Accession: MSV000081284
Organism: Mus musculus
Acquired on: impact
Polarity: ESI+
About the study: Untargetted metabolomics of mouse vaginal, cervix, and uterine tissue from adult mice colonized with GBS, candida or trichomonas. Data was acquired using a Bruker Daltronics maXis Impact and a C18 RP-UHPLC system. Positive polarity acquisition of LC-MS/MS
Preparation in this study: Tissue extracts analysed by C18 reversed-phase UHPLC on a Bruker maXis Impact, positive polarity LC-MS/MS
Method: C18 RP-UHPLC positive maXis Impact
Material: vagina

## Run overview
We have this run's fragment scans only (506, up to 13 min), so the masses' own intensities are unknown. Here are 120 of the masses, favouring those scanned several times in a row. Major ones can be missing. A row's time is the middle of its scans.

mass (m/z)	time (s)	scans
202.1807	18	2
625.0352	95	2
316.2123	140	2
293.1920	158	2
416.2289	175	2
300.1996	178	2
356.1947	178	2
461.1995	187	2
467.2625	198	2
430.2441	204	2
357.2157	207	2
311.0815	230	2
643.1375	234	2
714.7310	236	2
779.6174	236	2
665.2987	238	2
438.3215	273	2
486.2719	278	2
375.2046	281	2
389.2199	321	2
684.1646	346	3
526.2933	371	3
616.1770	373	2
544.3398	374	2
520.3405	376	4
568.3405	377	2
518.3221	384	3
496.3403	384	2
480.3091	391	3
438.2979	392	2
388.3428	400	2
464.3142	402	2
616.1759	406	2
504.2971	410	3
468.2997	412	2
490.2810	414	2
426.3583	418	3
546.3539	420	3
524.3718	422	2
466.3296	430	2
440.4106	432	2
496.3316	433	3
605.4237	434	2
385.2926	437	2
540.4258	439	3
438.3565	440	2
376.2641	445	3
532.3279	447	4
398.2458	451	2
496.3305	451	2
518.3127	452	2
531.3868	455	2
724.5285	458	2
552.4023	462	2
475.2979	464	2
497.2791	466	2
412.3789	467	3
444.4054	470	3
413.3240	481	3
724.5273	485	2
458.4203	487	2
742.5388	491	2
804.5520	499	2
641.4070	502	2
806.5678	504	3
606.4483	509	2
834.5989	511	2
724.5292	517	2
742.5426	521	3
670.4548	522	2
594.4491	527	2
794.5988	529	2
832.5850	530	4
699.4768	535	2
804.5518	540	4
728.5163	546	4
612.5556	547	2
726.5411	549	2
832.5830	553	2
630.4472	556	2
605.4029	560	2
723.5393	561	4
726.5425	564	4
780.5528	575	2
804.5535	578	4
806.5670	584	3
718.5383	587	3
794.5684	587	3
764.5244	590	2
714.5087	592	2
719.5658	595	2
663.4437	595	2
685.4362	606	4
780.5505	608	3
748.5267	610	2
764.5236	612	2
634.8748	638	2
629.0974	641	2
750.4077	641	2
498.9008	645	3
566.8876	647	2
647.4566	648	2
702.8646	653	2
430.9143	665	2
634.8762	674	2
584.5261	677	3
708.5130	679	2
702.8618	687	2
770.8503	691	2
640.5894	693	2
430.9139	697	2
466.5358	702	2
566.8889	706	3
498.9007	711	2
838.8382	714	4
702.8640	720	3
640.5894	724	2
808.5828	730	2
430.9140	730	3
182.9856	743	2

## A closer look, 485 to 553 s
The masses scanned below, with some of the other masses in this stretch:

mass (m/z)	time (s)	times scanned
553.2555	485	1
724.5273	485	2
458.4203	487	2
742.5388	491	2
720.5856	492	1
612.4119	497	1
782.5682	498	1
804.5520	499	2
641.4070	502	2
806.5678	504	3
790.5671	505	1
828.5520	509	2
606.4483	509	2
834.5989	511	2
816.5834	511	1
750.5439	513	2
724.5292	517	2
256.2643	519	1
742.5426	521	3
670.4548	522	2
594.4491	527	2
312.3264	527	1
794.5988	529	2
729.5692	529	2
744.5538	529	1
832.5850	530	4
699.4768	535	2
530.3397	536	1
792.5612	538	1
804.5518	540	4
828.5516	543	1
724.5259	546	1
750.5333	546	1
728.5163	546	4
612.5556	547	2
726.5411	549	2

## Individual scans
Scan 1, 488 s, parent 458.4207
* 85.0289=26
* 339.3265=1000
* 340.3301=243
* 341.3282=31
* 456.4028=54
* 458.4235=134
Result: Ranked ion formulas (unconfirmed): C27H56NO4+ 0.80.

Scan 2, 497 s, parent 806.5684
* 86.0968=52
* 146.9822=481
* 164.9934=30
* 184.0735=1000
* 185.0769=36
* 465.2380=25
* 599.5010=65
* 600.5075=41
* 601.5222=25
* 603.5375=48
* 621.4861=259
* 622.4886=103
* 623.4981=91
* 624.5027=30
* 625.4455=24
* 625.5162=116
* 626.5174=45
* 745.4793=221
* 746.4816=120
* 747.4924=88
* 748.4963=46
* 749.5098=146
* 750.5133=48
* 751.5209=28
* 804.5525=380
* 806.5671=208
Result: C46H81NO8P+; most likely C46H80NO8P as [M+H]+. No structure assigned.

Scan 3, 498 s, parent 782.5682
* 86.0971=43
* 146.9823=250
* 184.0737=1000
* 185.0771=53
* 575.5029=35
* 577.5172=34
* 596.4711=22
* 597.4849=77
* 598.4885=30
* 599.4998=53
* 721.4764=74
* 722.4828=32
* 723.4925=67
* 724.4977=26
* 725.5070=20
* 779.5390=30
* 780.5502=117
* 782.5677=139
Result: Tentative composition C42H82NNaO8P+. Class: Glycerophospholipids.
Fragment ions:
- 782.5677 = C42H82NNaO8P+ precursor
- 146.9823 = C2H5NaO4P+
- 86.0971 = C5H12N+

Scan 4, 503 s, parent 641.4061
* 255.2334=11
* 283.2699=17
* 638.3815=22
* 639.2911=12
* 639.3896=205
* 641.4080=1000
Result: Ranked ion formulas (unconfirmed): C38H57O8+ 0.48.

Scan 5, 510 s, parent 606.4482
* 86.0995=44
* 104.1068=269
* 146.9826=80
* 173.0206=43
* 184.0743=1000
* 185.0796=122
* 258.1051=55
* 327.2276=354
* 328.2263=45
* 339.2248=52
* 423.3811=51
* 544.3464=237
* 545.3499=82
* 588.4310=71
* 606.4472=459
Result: A weak lead: LPC 24:1, C32H64NO7P, [M+H]+. This scan alone may not settle the call.
Fragment ions:
- 606.4472 = C32H65NO7P+ precursor
- 328.2263 = C14H35NO5P+
- 173.0206 = C3H10O6P+
- 104.1068 = C5H14NO+

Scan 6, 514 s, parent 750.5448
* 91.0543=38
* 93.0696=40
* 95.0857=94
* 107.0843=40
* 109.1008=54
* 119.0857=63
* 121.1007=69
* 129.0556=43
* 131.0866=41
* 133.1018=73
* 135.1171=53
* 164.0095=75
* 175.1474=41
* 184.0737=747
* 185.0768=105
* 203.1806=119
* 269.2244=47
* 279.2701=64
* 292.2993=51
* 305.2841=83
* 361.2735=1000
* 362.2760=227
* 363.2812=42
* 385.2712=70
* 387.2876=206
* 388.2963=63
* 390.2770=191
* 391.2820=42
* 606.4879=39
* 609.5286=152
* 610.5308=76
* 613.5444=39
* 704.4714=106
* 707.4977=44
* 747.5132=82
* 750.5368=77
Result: Ion formula C43H77NO7P+; adduct and structure open.

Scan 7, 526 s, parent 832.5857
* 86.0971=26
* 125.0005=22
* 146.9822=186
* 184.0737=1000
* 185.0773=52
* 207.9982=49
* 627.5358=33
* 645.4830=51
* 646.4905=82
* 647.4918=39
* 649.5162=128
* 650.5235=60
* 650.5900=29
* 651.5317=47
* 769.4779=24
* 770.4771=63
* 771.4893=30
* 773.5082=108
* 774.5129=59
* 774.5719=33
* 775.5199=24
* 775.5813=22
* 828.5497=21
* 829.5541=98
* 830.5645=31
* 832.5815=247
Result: Tentative composition C46H84NNaO8P+. Class: Glycerophospholipids.
Fragment ions:
- 832.5815 = C46H84NNaO8P+ precursor
- 207.9982 = C3H8NNaO6P+
- 146.9822 = C2H5NaO4P+

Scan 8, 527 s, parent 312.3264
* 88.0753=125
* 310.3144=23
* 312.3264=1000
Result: C20H42NO+; most likely C20H41NO as [M+H]+. No structure assigned.
Fragment ions:
- 312.3264 = C20H42NO+ precursor
- 88.0753 = C4H10NO+
Chance of each structure for C20H41NO [M+H]+:
- 20% 4-hexadecylmorpholine, CCCCCCCCCCCCCCCCN1CCOCC1
- 80% none of these

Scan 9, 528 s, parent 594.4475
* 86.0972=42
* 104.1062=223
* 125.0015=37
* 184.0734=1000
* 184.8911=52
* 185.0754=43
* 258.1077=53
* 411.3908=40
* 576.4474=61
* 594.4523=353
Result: lysophosphatidylcholine; LPC 23:0; C31H64NO7P; [M+H]+.
Fragment ions:
- 594.4523 = C31H65NO7P+ precursor
- 86.0972 = C5H12N+

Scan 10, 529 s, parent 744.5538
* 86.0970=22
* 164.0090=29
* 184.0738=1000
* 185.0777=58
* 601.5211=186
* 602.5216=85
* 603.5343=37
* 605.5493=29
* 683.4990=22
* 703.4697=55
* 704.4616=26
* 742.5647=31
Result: Ion formula C41H79NO8P+; adduct and structure open. Class: Glycerophospholipids.
Fragment ions:
- 601.5211 = C39H69O4+

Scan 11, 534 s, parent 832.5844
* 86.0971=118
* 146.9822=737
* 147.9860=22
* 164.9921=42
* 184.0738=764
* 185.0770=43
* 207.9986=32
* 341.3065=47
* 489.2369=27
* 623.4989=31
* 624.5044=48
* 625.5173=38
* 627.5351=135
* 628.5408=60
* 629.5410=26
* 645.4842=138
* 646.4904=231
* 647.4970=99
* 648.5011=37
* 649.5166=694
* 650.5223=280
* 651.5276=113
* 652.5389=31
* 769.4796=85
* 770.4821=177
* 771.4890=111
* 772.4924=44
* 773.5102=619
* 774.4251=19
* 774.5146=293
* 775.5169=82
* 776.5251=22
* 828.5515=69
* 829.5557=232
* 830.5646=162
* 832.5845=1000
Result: Tentative composition C46H84NNaO8P+. Class: Glycerophospholipids.
Fragment ions:
- 832.5845 = C46H84NNaO8P+ precursor
- 773.5102 = C43H75NaO8P+ (loss of C3H9N)
- 645.4842 = C34H71NaO7P+
- 341.3065 = C21H41O3+
- 207.9986 = C3H8NNaO6P+
- 164.9921 = C2H7NaO5P+
- 146.9822 = C2H5NaO4P+
- 86.0971 = C5H12N+

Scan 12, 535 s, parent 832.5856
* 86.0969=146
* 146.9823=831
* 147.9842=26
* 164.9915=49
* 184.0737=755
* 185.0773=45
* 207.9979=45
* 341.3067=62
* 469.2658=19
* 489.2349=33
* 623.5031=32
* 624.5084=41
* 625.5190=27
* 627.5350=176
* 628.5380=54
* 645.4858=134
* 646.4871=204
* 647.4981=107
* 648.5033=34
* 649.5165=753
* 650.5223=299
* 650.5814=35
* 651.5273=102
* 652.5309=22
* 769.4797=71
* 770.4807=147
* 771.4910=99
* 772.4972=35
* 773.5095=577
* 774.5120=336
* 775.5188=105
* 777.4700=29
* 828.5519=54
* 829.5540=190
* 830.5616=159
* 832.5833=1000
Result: Tentative composition C46H84NNaO8P+. Class: Glycerophospholipids.
Fragment ions:
- 832.5833 = C46H84NNaO8P+ precursor
- 773.5095 = C43H75NaO8P+ (loss of C3H9N)
- 341.3067 = C21H41O3+
- 207.9979 = C3H8NNaO6P+
- 146.9823 = C2H5NaO4P+
- 86.0969 = C5H12N+

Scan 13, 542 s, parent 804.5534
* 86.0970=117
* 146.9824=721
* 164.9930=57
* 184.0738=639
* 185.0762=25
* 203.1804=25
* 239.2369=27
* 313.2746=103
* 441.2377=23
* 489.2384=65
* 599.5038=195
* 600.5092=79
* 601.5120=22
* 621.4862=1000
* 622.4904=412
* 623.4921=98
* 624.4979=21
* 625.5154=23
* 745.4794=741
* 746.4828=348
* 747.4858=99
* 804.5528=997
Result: A weak lead: PC 36:4, C44H80NO8P, [M+Na]+.
Fragment ions:
- 804.5528 = C44H80NNaO8P+ precursor
- 745.4794 = C41H71NaO8P+ (loss of C3H9N)
- 489.2384 = C25H39NaO6P+
- 313.2746 = C19H37O3+
- 164.9930 = C2H7NaO5P+
- 146.9824 = C2H5NaO4P+
- 86.0970 = C5H12N+

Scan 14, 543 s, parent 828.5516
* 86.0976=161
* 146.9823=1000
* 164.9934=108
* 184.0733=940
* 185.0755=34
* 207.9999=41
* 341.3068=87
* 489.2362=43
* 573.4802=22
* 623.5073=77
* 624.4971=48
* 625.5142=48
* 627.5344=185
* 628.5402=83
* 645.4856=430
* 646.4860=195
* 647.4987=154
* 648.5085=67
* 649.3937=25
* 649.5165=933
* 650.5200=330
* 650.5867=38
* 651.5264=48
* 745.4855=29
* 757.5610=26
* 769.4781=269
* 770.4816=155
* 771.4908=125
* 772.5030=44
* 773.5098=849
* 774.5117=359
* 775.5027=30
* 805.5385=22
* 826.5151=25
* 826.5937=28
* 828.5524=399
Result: Tentative composition C46H80NNaO8P+.
Fragment ions:
- 828.5524 = C46H80NNaO8P+ precursor
- 773.5098 = C43H75NaO8P+ (loss of C3H5N)
- 769.4781 = C43H71NaO8P+ (loss of C3H9N)
- 627.5344 = C39H72NaO4+
- 623.5073 = C41H67O4+
- 341.3068 = C21H41O3+
- 164.9934 = C2H7NaO5P+
- 146.9823 = C2H5NaO4P+
- 86.0976 = C5H12N+

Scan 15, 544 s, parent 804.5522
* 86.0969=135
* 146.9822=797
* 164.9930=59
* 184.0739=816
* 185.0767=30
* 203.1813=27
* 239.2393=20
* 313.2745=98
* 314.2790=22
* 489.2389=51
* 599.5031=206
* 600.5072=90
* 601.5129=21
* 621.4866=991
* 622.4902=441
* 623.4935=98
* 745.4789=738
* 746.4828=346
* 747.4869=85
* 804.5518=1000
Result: A weak lead: PC 36:4, C44H80NO8P, [M+Na]+.
Fragment ions:
- 804.5518 = C44H80NNaO8P+ precursor
- 745.4789 = C41H71NaO8P+ (loss of C3H9N)
- 599.5031 = C37H68NaO4+
- 489.2389 = C25H39NaO6P+
- 313.2745 = C19H37O3+
- 164.9930 = C2H7NaO5P+
- 146.9822 = C2H5NaO4P+
- 86.0969 = C5H12N+

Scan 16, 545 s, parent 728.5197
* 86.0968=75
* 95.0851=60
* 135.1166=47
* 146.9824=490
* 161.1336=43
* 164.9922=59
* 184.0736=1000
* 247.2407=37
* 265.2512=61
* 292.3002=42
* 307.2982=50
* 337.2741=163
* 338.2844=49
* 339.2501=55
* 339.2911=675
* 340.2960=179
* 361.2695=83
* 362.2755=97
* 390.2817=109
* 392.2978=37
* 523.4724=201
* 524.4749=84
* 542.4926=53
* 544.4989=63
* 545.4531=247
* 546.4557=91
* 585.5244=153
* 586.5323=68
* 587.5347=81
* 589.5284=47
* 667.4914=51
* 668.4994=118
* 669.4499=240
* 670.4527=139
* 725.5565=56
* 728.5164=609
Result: Precursor loses C2H4O2 to 668.4994. Low-mass fragments fit 86.0968 C5H12N+.

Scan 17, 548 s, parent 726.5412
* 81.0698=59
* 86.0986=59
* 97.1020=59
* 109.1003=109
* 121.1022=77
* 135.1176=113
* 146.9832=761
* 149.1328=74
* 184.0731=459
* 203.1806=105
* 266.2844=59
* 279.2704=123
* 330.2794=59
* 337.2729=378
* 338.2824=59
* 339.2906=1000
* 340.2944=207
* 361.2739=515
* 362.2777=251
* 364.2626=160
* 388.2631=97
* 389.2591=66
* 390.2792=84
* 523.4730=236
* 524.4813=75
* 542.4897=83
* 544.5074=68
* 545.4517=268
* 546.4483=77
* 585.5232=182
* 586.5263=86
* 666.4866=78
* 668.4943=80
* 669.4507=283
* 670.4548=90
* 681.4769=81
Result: Tentative composition C41H77NO7P+.
Fragment ions:
- 666.4866 = C38H69NO6P+ (loss of C3H8O)
- 523.4730 = C33H63O4+
- 390.2792 = C20H41NO4P+
- 388.2631 = C20H39NO4P+
- 364.2626 = C18H39NO4P+
- 361.2739 = C23H37O3+
- 339.2906 = C21H39O3+
- 338.2824 = C17H41NO3P+
- 330.2794 = C22H36NO+
- 266.2844 = C18H36N+
- 203.1806 = C15H23+
- 149.1328 = C11H17+
- 135.1176 = C10H15+
- 121.1022 = C9H13+
- 97.1020 = C7H13+
- 81.0698 = C6H9+

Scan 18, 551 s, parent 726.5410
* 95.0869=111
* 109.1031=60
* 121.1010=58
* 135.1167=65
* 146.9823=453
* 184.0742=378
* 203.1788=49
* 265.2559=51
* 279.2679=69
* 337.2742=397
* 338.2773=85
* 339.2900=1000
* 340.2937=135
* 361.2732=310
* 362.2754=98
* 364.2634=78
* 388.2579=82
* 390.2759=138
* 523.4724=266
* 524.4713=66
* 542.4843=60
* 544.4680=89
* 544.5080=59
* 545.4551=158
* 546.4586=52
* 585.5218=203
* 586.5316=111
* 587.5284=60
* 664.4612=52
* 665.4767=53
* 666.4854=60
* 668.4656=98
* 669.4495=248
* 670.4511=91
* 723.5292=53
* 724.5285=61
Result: Tentative composition C41H77NO7P+.
Fragment ions:
- 668.4656 = C37H67NO7P+ (loss of C4H10)
- 523.4724 = C33H63O4+
- 364.2634 = C18H39NO4P+
- 339.2900 = C21H39O3+
- 337.2742 = C21H37O3+
- 135.1167 = C10H15+
- 121.1010 = C9H13+

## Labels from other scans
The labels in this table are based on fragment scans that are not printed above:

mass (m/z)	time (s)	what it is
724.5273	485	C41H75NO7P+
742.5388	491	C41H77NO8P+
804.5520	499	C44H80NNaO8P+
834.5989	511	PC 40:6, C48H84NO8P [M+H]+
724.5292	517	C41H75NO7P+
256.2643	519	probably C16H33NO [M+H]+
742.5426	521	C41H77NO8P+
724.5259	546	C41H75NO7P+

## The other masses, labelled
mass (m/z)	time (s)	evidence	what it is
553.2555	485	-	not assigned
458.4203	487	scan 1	not assigned
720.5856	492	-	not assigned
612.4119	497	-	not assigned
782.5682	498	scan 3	tentatively C42H82NNaO8P+
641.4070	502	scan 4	not assigned
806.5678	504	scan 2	probably C46H80NO8P [M+H]+
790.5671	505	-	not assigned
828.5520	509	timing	probably [M+Na]+ of the molecule that gives 806.5678 (C46H80NO8P)
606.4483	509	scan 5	tentatively LPC 24:1, C32H64NO7P [M+H]+
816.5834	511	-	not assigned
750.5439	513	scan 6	probably C43H77NO7P+
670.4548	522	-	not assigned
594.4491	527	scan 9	LPC 23:0, C31H64NO7P [M+H]+
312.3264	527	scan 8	probably C20H41NO [M+H]+
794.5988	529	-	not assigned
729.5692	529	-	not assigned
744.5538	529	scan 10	C41H79NO8P+
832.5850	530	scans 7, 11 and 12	tentatively C46H84NNaO8P+
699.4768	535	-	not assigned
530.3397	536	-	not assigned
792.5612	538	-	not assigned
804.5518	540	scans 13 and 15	tentatively PC 36:4, C44H80NO8P [M+Na]+
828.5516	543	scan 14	tentatively C46H80NNaO8P+
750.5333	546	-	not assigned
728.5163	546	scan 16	not assigned
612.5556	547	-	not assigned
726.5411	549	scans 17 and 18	tentatively C41H77NO7P+

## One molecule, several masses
- At 504 s, 2 masses probably come from one molecule, C46H80NO8P: 806.5678 [M+H]+ and 828.5520 [M+Na]+.